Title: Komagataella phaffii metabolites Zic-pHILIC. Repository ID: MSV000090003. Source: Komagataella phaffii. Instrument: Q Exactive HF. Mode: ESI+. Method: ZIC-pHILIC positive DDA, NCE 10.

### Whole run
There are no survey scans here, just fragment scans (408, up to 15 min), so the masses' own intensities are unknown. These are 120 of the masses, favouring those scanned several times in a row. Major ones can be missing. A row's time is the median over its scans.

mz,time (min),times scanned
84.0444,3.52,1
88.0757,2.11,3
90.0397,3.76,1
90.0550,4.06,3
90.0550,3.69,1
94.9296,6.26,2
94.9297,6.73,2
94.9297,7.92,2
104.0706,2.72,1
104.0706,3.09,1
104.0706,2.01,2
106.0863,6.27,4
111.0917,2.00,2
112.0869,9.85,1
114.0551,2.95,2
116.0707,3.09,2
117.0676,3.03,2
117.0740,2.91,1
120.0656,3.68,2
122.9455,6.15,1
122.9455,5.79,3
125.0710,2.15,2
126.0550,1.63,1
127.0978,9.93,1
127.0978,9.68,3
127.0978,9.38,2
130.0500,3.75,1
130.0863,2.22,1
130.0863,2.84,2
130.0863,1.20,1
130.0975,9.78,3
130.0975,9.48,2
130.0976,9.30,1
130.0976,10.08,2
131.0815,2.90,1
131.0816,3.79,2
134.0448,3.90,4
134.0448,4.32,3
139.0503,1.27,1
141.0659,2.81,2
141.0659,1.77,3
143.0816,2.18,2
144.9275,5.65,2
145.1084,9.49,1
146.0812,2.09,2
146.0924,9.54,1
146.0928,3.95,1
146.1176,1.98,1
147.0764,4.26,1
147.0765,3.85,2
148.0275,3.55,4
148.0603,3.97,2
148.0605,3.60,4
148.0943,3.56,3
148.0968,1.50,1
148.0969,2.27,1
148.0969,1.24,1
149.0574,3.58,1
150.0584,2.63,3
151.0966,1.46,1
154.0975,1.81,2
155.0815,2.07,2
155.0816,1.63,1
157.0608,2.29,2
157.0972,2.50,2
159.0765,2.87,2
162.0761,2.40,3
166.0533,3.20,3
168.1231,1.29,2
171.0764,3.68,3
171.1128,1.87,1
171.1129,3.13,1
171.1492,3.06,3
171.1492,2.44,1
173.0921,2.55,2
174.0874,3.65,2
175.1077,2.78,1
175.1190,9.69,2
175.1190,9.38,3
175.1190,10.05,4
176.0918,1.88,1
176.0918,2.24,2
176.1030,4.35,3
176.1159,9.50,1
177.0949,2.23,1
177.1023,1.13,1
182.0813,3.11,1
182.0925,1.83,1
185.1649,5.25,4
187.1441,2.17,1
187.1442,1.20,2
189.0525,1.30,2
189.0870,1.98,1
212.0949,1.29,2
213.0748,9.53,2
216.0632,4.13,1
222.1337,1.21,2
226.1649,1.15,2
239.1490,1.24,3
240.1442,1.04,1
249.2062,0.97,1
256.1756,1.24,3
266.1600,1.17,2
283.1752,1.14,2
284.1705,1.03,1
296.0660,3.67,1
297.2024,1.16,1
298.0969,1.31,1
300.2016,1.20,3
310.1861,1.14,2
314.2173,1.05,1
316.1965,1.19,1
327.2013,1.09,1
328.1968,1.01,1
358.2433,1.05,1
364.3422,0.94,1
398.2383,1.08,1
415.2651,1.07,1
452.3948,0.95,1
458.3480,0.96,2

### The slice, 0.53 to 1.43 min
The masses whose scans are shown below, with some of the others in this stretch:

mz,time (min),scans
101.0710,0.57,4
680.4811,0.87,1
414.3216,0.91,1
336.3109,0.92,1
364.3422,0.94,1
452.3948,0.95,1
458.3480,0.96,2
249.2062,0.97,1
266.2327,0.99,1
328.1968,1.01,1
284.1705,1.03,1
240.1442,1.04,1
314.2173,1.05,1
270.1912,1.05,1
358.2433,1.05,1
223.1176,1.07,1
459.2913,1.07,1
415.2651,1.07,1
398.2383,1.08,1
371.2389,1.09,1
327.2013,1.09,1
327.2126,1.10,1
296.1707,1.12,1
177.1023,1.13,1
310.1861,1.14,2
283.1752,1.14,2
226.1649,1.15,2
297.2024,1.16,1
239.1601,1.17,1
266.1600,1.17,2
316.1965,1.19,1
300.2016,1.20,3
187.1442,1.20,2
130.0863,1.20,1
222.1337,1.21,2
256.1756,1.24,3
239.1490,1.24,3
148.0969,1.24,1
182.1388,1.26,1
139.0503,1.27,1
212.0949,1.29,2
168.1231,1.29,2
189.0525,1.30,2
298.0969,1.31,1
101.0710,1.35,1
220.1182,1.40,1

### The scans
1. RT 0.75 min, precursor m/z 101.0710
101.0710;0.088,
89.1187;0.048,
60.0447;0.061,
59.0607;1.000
Ion C4H9N2O+, likely [M+H]+ of C4H8N2O; structure open.
Peaks: 59.0607 C2H7N2+ (loss of C2H2O); 60.0447 C2H6NO+ (loss of C2H3N); 101.0710 C4H9N2O+ precursor

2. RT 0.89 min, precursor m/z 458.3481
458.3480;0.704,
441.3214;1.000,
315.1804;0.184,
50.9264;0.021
Ion C25H48NO6+, likely [M+NH4]+ of C25H44O6; structure open. A better scan would help confirm this.
Peaks: 315.1804 C16H27O6+; 441.3214 C25H45O6+ (loss of NH3); 458.3480 C25H48NO6+ precursor
Chance of each structure for C25H44O6 [M+NH4]+: CCCCCCC(C)(C)c1ccc(OCCOCCOCCOCCOCCO)cc1 (0.23); CCCCCCCCCc1ccc(OCCOCCOCCOCCOCCO)cc1 (0.11); none of these (0.66)

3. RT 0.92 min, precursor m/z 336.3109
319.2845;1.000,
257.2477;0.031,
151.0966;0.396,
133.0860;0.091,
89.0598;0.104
[M+NH4]+ of C18H38O4; a weak lead is Triethylene Glycol Monododecyl Ether, CCCCCCCCCCCCOCCOCCOCCO or something close to it.
Peaks: 151.0966 C6H15O4+; 319.2845 C18H39O4+ (loss of NH3)

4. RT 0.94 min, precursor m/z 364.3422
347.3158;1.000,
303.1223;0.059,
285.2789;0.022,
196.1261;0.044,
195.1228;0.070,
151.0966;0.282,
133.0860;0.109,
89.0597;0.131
[M+NH4]+ of C20H42O4; a weak lead is 2-[2-(2-tetradecoxyethoxy)ethoxy]ethanol, CCCCCCCCCCCCCCOCCOCCOCCO or something close to it. Class: Organooxygen compounds.
Peaks: 151.0966 C6H15O4+; 347.3158 C20H43O4+ (loss of NH3)

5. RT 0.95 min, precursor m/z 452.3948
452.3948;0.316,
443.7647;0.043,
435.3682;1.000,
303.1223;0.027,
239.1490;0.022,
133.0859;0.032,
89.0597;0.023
[M+NH4]+ of C24H50O6; a weak lead is CCCCCCCCCCCCCCOCCOCCOCCOCCOCCO or something close to it. Class: Organooxygen compounds.
Peaks: 435.3682 C24H51O6+ (loss of NH3); 452.3948 C24H54NO6+ precursor

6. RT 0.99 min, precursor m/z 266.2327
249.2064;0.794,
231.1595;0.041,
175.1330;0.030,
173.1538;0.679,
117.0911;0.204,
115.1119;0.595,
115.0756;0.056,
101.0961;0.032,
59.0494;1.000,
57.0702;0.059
[M+NH4]+ of C13H28O4; a weak lead is Tri(propylene glycol) butyl ether, CCCCOCC(C)OCC(C)OCC(C)O or something close to it. Class: Organooxygen compounds.
Peaks: 57.0702 C4H9+; 59.0494 C3H7O+; 115.0756 C6H11O2+; 115.1119 C7H15O+; 117.0911 C6H13O2+; 173.1538 C10H21O2+; 249.2064 C13H29O4+ (loss of NH3)
Chance of each structure for C13H28O4 [M+NH4]+: Tri(propylene glycol) butyl ether, CCCCOCC(C)OCC(C)OCC(C)O (0.36); 3-[3-(3-butoxypropoxy)propoxy]propan-1-ol, CCCCOCCCOCCCOCCCO (0.14); none of these (0.50)

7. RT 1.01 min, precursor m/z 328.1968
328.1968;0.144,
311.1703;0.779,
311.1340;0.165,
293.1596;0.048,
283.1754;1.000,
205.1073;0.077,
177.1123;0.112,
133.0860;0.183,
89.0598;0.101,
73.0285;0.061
Tentatively O=COCCOCCOCCOCCOCCOCCO (C13H26O8, [M+NH4]+).
Peaks: 73.0285 C3H5O2+; 89.0598 C4H9O2+; 133.0860 C6H13O3+; 177.1123 C8H17O4+; 283.1754 C12H27O7+ (loss of CH3NO); 293.1596 C13H25O7+ (loss of H2O + NH3); 311.1703 C13H27O8+ (loss of NH3); 328.1968 C13H30NO8+ precursor
Chance of each structure for C13H26O8 [M+NH4]+: O=COCCOCCOCCOCCOCCOCCO (0.68); none of these (0.32)

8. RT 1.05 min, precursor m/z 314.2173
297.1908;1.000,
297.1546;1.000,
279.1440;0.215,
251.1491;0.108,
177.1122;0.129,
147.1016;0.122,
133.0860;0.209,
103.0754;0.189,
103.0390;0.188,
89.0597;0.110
Best ion formula, uncertain: C13H32NO7+.
Peaks: 89.0597 C4H9O2+; 103.0390 C4H7O3+; 103.0754 C5H11O2+; 133.0860 C6H13O3+; 147.1016 C7H15O3+; 251.1491 C11H23O6+; 297.1908 C13H29O7+ (loss of NH3)
Chance of each structure for C13H28O7 [M+NH4]+: hexaethylene glycol monomethyl ether, COCCOCCOCCOCCOCCOCCO (0.40); none of these (0.60)

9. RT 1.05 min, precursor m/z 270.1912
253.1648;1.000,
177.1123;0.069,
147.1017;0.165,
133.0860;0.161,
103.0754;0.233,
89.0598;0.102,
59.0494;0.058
Best structure, with high confidence: 2,5,8,11,14-Pentaoxahexadecan-16-ol, COCCOCCOCCOCCOCCO (C11H24O6, [M+NH4]+). Class: Organooxygen compounds.
Peaks: 59.0494 C3H7O+; 89.0598 C4H9O2+; 103.0754 C5H11O2+; 133.0860 C6H13O3+; 147.1017 C7H15O3+; 177.1123 C8H17O4+; 253.1648 C11H25O6+ (loss of NH3)
Chance of each structure for C11H24O6 [M+NH4]+: 2,5,8,11,14-Pentaoxahexadecan-16-ol, COCCOCCOCCOCCOCCO (0.94); none of these (0.06)

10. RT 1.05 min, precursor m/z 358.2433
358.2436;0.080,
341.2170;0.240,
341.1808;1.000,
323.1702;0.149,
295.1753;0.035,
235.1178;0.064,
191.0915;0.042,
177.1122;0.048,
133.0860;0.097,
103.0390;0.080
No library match. No confident formula. Neutral losses: NH3 to 341.2170. Fragments with one fitting formula: 133.0860 C6H13O3+, 103.0390 C4H7O3+.

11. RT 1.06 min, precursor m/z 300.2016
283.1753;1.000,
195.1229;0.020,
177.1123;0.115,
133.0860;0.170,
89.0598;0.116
Best structure, with high confidence: Hexaethylene glycol, OCCOCCOCCOCCOCCOCCO (C12H26O7, [M+NH4]+). Class: Organooxygen compounds.
Peaks: 89.0598 C4H9O2+; 133.0860 C6H13O3+; 283.1753 C12H27O7+ (loss of NH3)
Chance of each structure for C12H26O7 [M+NH4]+: Hexaethylene glycol, OCCOCCOCCOCCOCCOCCO (0.96); none of these (0.04)

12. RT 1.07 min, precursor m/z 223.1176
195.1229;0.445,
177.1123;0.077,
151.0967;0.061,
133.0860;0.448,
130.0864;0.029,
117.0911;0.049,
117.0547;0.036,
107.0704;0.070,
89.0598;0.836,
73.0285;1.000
Ion formula C9H19O6+; adduct and structure open. Class: Carboxylic acids and derivatives.
Peaks: 73.0285 C3H5O2+; 89.0598 C4H9O2+; 107.0704 C4H11O3+; 117.0911 C6H13O2+; 133.0860 C6H13O3+ (loss of C3H6O3); 151.0967 C6H15O4+ (loss of C3H4O2); 177.1123 C8H17O4+ (loss of CH2O2); 195.1229 C8H19O5+ (loss of CO)

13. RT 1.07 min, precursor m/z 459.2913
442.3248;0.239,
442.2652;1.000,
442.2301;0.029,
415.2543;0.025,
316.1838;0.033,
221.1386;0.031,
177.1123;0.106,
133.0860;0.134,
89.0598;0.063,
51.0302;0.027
Tentatively NCCOCCOCCOCCOCCOCCOCCOCCOCCC(=O)O (C19H39NO10, [M+NH4]+).
Peaks: 89.0598 C4H9O2+; 133.0860 C6H13O3+; 177.1123 C8H17O4+; 442.2652 C19H40NO10+ (loss of NH3)
Chance of each structure for C19H39NO10 [M+NH4]+: NCCOCCOCCOCCOCCOCCOCCOCCOCCC(=O)O (0.57); none of these (0.43)

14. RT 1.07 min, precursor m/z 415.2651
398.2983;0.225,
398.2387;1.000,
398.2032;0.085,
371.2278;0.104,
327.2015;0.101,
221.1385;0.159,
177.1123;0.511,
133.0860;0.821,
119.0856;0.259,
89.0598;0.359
Ion formula C17H39N2O9+; adduct and structure open. Another ion of the same compound would help confirm this.
Peaks: 89.0598 C4H9O2+; 119.0856 C9H11+; 133.0860 C6H13O3+; 177.1123 C8H17O4+; 221.1385 C10H21O5+; 327.2015 C14H31O8+ (loss of C3H8N2O); 371.2278 C16H35O9+ (loss of CH4N2); 398.2387 C17H36NO9+ (loss of NH3)

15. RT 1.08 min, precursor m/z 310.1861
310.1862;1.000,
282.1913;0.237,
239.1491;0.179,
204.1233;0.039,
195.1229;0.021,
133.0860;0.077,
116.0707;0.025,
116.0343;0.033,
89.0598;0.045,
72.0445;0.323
Ion formula C13H28NO7+; adduct and structure open.
Peaks: 72.0445 C3H6NO+; 89.0598 C4H9O2+; 116.0343 C4H6NO3+; 116.0707 C5H10NO2+; 133.0860 C6H13O3+; 195.1229 C8H19O5+; 204.1233 C9H18NO4+; 239.1491 C10H23O6+ (loss of C3H5NO); 282.1913 C12H28NO6+ (loss of CO); 310.1862 C13H28NO7+ precursor

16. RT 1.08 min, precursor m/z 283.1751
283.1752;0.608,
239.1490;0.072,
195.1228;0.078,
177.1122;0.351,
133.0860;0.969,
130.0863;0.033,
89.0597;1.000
Elutes with scan 11, and together they fit one molecule, C12H26O7, as [M+NH4]+ there and [M+H]+ here. Neutral formula C12H26O7 ([M+H]+); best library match Hexaethylene glycol, SMILES OCCOCCOCCOCCOCCOCCO.
Peaks: 89.0597 C4H9O2+; 133.0860 C6H13O3+; 177.1122 C8H17O4+; 195.1228 C8H19O5+ (loss of C4H8O2); 239.1490 C10H23O6+ (loss of C2H4O); 283.1752 C12H27O7+ precursor

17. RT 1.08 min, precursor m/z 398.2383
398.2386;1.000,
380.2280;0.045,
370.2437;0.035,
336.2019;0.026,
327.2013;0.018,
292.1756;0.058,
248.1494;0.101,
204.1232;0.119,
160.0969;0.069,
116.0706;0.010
Ion formula C17H36NO9+; adduct and structure open.
Peaks: 116.0706 C5H10NO2+; 160.0969 C7H14NO3+; 204.1232 C9H18NO4+; 248.1494 C11H22NO5+; 292.1756 C13H26NO6+; 327.2013 C14H31O8+ (loss of C3H5NO); 336.2019 C15H30NO7+ (loss of C2H6O2); 370.2437 C16H36NO8+ (loss of CO); 380.2280 C17H34NO8+ (loss of H2O); 398.2386 C17H36NO9+ precursor

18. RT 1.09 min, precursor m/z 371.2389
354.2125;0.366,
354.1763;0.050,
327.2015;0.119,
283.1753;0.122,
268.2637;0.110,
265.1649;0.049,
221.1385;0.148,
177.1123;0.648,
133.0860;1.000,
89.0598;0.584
Best ion formula, uncertain: C18H36NaO6+.
Peaks: 89.0598 C4H9O2+; 133.0860 C6H13O3+; 177.1123 C8H17O4+; 221.1385 C10H21O5+; 265.1649 C12H25O6+
Chance of each structure for C18H36O6 [M+Na]+: Lauryl glucoside, CCCCCCCCCCCCOC1OC(CO)C(O)C(O)C1O (0.16); none of these (0.84)

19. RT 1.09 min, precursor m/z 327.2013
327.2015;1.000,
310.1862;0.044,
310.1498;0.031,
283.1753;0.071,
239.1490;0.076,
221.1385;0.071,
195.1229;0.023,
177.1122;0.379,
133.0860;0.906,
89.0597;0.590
Ion formula C14H31O8+; adduct and structure open. Class: Organooxygen compounds.
Peaks: 89.0597 C4H9O2+; 133.0860 C6H13O3+; 177.1122 C8H17O4+; 221.1385 C10H21O5+; 239.1490 C10H23O6+ (loss of C4H8O2); 283.1753 C12H27O7+ (loss of C2H4O); 327.2015 C14H31O8+ precursor

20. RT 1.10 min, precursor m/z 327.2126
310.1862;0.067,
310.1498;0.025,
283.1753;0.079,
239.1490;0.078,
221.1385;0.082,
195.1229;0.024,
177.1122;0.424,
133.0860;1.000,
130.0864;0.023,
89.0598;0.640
Ion formula C13H31N2O7+; adduct and structure open. Another ion of the same compound would help confirm this.
Peaks: 89.0598 C4H9O2+; 133.0860 C6H13O3+; 177.1122 C8H17O4+; 221.1385 C10H21O5+; 239.1490 C10H23O6+ (loss of C3H8N2O); 283.1753 C12H27O7+ (loss of CH4N2); 310.1862 C13H28NO7+ (loss of NH3)

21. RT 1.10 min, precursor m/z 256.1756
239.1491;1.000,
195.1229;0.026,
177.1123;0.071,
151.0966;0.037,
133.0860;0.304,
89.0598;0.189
Best structure, with high confidence: pentaethylene glycol, OCCOCCOCCOCCOCCO (C10H22O6, [M+NH4]+). Class: Organooxygen compounds.
Peaks: 89.0598 C4H9O2+; 133.0860 C6H13O3+; 177.1123 C8H17O4+; 239.1491 C10H23O6+ (loss of NH3)
Chance of each structure for C10H22O6 [M+NH4]+: pentaethylene glycol, OCCOCCOCCOCCOCCO (0.90); none of these (0.10)

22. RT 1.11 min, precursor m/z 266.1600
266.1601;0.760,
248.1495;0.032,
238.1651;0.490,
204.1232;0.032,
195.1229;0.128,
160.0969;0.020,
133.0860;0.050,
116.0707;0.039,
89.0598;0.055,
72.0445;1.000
Ion C11H24NO6+, likely [M+H]+ of C11H23NO6; structure open. Class: Carboxylic acids and derivatives.
Peaks: 72.0445 C3H6NO+; 89.0598 C4H9O2+; 133.0860 C6H13O3+; 195.1229 C8H19O5+ (loss of C3H5NO); 238.1651 C10H24NO5+ (loss of CO); 266.1601 C11H24NO6+ precursor
Chance of each structure for C11H23NO6 [M+H]+: O=CNCCOCCOCCOCCOCCO (in silico) (0.19); none of these (0.81)

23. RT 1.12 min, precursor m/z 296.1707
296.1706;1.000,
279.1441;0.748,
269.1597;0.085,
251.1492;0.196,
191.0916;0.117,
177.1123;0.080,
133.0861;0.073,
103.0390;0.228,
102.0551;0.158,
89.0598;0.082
Ion formula C12H26NO7+; adduct and structure open.
Peaks: 89.0598 C4H9O2+; 103.0390 C4H7O3+; 133.0861 C6H13O3+; 177.1123 C8H17O4+; 191.0916 C8H15O5+; 251.1492 C11H23O6+ (loss of CH3NO); 269.1597 C11H25O7+ (loss of HCN); 279.1441 C12H23O7+ (loss of NH3); 296.1706 C12H26NO7+ precursor

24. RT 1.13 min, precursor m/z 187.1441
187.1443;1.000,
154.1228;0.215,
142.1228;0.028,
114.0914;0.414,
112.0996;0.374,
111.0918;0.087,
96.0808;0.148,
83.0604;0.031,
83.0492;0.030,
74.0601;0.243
Ion C9H19N2O2+, likely [M+H]+ of C9H18N2O2; structure open.
Peaks: 74.0601 C3H8NO+; 83.0492 C5H7O+; 83.0604 C4H7N2+; 96.0808 C6H10N+ (loss of C3H9NO2); 111.0918 C6H11N2+ (loss of C3H8O2); 114.0914 C6H12NO+ (loss of C3H7NO); 142.1228 C8H16NO+ (loss of CH3NO); 187.1443 C9H19N2O2+ precursor
Chance of each structure for C9H18N2O2 [M+H]+: CC1(C)CC(=NO)CC(C)(C)N1O (0.25); 5-ethyl-3-hydroxy-2,2,4,4-tetramethyl-1-oxidoimidazol-1-ium, CCC1=[N+]([O-])C(C)(C)N(O)C1(C)C (0.11); 3-hydroxy-2,2,4,4,6-pentamethyl-1-oxido-5H-pyrimidin-1-ium, CC1=[N+]([O-])C(C)(C)N(O)C(C)(C)C1 (0.07); CC1=[N+]([O-])C(C)C(C)N(O)C1(C)C (0.05); none of these (0.52)

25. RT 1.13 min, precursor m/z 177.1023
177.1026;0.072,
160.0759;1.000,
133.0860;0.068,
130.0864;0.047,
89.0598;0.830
Ion formula C10H13N2O+; adduct and structure open. Possibly formed in the source.
Peaks: 160.0759 C10H10NO+ (loss of NH3); 177.1026 C10H13N2O+ precursor

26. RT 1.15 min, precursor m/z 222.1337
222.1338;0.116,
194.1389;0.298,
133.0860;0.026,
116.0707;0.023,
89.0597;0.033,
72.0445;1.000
Ion formula C9H20NO5+; adduct and structure open. Class: Carboxylic acids and derivatives.
Peaks: 72.0445 C3H6NO+; 194.1389 C8H20NO4+ (loss of CO); 222.1338 C9H20NO5+ precursor

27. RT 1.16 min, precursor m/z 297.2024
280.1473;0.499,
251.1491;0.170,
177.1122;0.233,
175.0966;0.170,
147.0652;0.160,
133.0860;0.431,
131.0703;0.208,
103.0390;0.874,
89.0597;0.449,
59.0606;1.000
Best ion formula, uncertain: C12H29N2O6+. Another ion of the same compound would help confirm this.
Peaks: 59.0606 C2H7N2+; 89.0597 C4H9O2+; 103.0390 C4H7O3+; 131.0703 C6H11O3+; 133.0860 C6H13O3+; 147.0652 C6H11O4+; 177.1122 C8H17O4+; 251.1491 C11H23O6+ (loss of CH6N2)

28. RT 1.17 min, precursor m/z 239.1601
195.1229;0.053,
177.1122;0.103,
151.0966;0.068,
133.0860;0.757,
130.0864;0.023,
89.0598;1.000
Ion formula C9H23N2O5+; adduct and structure open. Another ion of the same compound would help confirm this.
Peaks: 89.0598 C4H9O2+; 133.0860 C6H13O3+; 151.0966 C6H15O4+ (loss of C3H8N2O); 177.1122 C8H17O4+ (loss of CH6N2O); 195.1229 C8H19O5+ (loss of CH4N2)

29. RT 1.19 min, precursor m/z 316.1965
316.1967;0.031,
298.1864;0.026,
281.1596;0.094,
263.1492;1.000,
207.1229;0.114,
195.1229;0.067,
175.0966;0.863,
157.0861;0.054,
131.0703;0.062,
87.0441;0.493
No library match. No confident formula. Fragments with one fitting formula: 87.0441 C4H7O2+.

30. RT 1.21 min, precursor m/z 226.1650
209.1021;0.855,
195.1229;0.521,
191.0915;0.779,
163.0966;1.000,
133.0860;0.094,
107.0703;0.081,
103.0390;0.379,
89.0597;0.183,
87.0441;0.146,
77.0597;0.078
Ion C9H24NO5+, likely [M+NH4]+ of C9H20O5; structure open.
Peaks: 77.0597 C3H9O2+; 87.0441 C4H7O2+; 89.0597 C4H9O2+; 103.0390 C4H7O3+; 107.0703 C4H11O3+; 133.0860 C6H13O3+; 163.0966 C7H15O4+; 195.1229 C8H19O5+ (loss of CH5N)
Chance of each structure for C9H20O5 [M+NH4]+: COCCOCCOCCOCCO (0.27); 1,1-dimethoxy-2-[2-(2-methoxyethoxy)ethoxy]ethane, COCCOCCOCC(OC)OC (0.14); 3-[2-[2-(2-hydroxyethoxy)ethoxy]ethoxy]propan-1-ol, OCCCOCCOCCOCCO (in silico) (0.03); none of these (0.56)

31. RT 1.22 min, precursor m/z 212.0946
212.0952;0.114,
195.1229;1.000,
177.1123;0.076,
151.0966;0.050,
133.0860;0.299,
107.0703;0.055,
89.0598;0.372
Ion formula C7H18NO4S+; adduct and structure open. Some main peaks are unassigned, so the spectrum may be mixed.

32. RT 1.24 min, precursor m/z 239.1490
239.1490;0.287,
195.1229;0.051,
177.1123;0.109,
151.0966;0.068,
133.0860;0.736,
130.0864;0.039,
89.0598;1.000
Elutes with scan 21, and together they fit one molecule, C10H22O6, as [M+NH4]+ there and [M+H]+ here. That would make the ion C10H23O6+.
Peaks: 89.0598 C4H9O2+; 133.0860 C6H13O3+; 151.0966 C6H15O4+ (loss of C4H8O2); 177.1123 C8H17O4+ (loss of C2H6O2); 195.1229 C8H19O5+ (loss of C2H4O); 239.1490 C10H23O6+ precursor

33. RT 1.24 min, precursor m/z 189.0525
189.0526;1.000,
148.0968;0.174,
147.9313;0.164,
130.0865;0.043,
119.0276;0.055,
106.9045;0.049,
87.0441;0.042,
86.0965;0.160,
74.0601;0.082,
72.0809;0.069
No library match. No confident formula. Fragments with one fitting formula: 87.0441 C4H7O2+, 74.0601 C3H8NO+, 72.0809 C4H10N+.

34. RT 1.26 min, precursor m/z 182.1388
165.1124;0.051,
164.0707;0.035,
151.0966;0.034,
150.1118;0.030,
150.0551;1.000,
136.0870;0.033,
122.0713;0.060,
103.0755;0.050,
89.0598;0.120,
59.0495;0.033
Best ion formula, uncertain: C7H20NO4+. The call may need more than this one scan. Some main peaks are unassigned, so the spectrum may be mixed.

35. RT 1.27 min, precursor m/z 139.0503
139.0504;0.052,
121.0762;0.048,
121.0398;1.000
[M+H]+ of C6H6N2O2; probably Urocanic acid, O=C(O)C=Cc1cnc[nH]1 or a near isomer. Class: Azoles.
Peaks: 121.0398 C6H5N2O+ (loss of H2O); 139.0504 C6H7N2O2+ precursor
Chance of each structure for C6H6N2O2 [M+H]+: Urocanic acid, O=C(O)C=Cc1cnc[nH]1 (0.39); none of these (0.61)

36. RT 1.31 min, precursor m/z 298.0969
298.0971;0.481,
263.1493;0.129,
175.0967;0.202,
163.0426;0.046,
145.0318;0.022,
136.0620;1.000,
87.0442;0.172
Likely 5'-methylthioadenosine, CSCC1OC(n2cnc3c(N)ncnc32)C(O)C1O (C11H15N5O3S, [M+H]+).
Peaks: 87.0442 C4H7O2+; 136.0620 C5H6N5+ protonated adenine; 163.0426 C6H11O3S+; 298.0971 C11H16N5O3S+ precursor
Chance of each structure for C11H15N5O3S [M+H]+: 5'-methylthioadenosine, CSCC1OC(n2cnc3c(N)ncnc32)C(O)C1O (0.74); none of these (0.26)

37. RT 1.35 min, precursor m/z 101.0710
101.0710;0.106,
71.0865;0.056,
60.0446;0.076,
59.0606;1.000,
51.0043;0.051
Ion C4H9N2O+, likely [M+H]+ of C4H8N2O; structure open.
Peaks: 59.0606 C2H7N2+ (loss of C2H2O); 60.0446 C2H6NO+ (loss of C2H3N); 101.0710 C4H9N2O+ precursor

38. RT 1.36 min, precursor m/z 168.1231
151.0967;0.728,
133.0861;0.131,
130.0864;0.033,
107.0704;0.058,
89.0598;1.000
Likely Triethylene glycol, OCCOCCOCCO (C6H14O4, [M+NH4]+).
Peaks: 89.0598 C4H9O2+; 107.0704 C4H11O3+ (loss of C2H7NO); 133.0861 C6H13O3+ (loss of H2O + NH3); 151.0967 C6H15O4+ (loss of NH3)
Chance of each structure for C6H14O4 [M+NH4]+: Triethylene glycol, OCCOCCOCCO (0.81); none of these (0.19)

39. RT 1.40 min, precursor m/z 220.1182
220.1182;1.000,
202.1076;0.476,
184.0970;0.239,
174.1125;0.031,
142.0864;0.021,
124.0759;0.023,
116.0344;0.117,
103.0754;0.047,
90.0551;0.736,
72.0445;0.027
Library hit: pantothenic acid; C9H17NO5; [M+H]+; CC(C)(CO)C(O)C(=O)NCCC(=O)O.
Peaks: 72.0445 C3H6NO+; 90.0551 C3H8NO2+; 103.0754 C5H11O2+; 116.0344 C4H6NO3+; 124.0759 C7H10NO+; 174.1125 C8H16NO3+ (loss of CH2O2); 184.0970 C9H14NO3+ (loss of 2 H2O); 202.1076 C9H16NO4+ (loss of H2O); 220.1182 C9H18NO5+ precursor

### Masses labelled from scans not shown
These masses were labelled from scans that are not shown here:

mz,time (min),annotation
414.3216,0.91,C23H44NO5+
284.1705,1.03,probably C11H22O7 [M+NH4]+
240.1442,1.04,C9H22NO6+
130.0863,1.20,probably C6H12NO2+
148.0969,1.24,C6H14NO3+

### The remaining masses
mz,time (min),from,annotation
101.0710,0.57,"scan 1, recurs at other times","probably C4H8N2O [M+H]+ (perhaps background, or a peak's tail)"
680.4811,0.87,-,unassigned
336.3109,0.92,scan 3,"tentatively Triethylene Glycol Monododecyl Ether or an isomer, C18H38O4 [M+NH4]+, usually a lab contaminant"
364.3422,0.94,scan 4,"tentatively 2-[2-(2-tetradecoxyethoxy)ethoxy]ethanol or an isomer, C20H42O4 [M+NH4]+, usually a lab contaminant"
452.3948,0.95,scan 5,"tentatively CCCCCCCCCCCCCCOCCOCCOCCOCCOCCO or an isomer, C24H50O6 [M+NH4]+, usually a lab contaminant"
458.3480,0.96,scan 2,probably C25H44O6 [M+NH4]+
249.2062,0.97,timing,"probably [M+H]+ of the molecule that gives 266.2327 (tentatively Tri(propylene glycol) butyl ether or an isomer), usually a lab contaminant"
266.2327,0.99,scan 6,"tentatively Tri(propylene glycol) butyl ether or an isomer, C13H28O4 [M+NH4]+, usually a lab contaminant"
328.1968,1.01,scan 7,"tentatively O=COCCOCCOCCOCCOCCOCCO, C13H26O8 [M+NH4]+, usually a lab contaminant"
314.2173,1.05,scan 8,"tentatively C13H32NO7+, in a PEG-type series, so probably a contaminant"
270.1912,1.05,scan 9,"2,5,8,11,14-Pentaoxahexadecan-16-ol, C11H24O6 [M+NH4]+, usually a lab contaminant"
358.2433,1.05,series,"likely an ethoxylated polymer, in a series with steps of C2H4O"
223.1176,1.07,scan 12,C9H19O6+
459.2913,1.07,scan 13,"tentatively NCCOCCOCCOCCOCCOCCOCCOCCOCCC(=O)O, C19H39NO10 [M+NH4]+, usually a lab contaminant"
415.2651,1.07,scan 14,probably C17H39N2O9+
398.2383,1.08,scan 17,C17H36NO9+
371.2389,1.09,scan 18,tentatively C18H36NaO6+
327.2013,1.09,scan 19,C14H31O8+
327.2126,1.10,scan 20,probably C13H31N2O7+
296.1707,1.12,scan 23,C12H26NO7+
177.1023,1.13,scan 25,C10H13N2O+
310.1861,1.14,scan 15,C13H28NO7+
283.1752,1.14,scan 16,"putatively Hexaethylene glycol, C12H26O7 [M+H]+, usually a lab contaminant"
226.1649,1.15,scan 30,"probably C9H20O5 [M+NH4]+, in a PEG-type series, so probably a contaminant"
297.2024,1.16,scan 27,tentatively C12H29N2O6+
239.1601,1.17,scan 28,probably C9H23N2O5+
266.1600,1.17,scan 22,probably C11H23NO6 [M+H]+
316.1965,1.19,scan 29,unassigned
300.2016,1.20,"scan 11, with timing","probably [M+NH4]+ of the molecule that gives 283.1752 (putatively Hexaethylene glycol), usually a lab contaminant"
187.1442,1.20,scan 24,probably C9H18N2O2 [M+H]+
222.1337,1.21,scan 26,C9H20NO5+
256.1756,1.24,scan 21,"pentaethylene glycol, C10H22O6 [M+NH4]+, usually a lab contaminant"
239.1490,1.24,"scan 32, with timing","probably [M+H]+ of the molecule that gives 256.1756 (pentaethylene glycol), usually a lab contaminant"
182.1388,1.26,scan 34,"tentatively C7H20NO4+ (the spectrum may be mixed), in a PEG-type series, so probably a contaminant"
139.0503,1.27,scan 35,"likely Urocanic acid or an isomer, C6H6N2O2 [M+H]+"
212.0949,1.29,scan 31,probably C7H18NO4S+ (the spectrum may be mixed)
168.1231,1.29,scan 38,"likely Triethylene glycol, C6H14O4 [M+NH4]+, usually a lab contaminant"
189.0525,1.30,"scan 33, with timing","probably [M+K]+ of the molecule that gives 168.1231 (likely Triethylene glycol), usually a lab contaminant"
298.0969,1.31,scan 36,"likely 5'-methylthioadenosine, C11H15N5O3S [M+H]+"
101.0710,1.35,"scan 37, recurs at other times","probably C4H8N2O [M+H]+ (perhaps background, or a peak's tail)"
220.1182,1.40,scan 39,"putatively pantothenic acid, C9H17NO5 [M+H]+"

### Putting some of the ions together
- At 0.99 min, 2 masses probably come from one molecule, tentatively Tri(propylene glycol) butyl ether or an isomer (C13H28O4), usually a lab contaminant: 266.2327 [M+NH4]+ and 249.2062 [M+H]+.
- At 1.14 min, 2 masses probably come from one molecule, putatively Hexaethylene glycol (C12H26O7), usually a lab contaminant: 283.1752 [M+H]+ and 300.2016 [M+NH4]+.
- At 1.24 min, 2 masses probably come from one molecule, pentaethylene glycol (C10H22O6), usually a lab contaminant: 256.1756 [M+NH4]+ and 239.1490 [M+H]+.
- At 1.29 min, 2 masses probably come from one molecule, likely Triethylene glycol (C6H14O4), usually a lab contaminant: 168.1231 [M+NH4]+ and 189.0525 [M+K]+.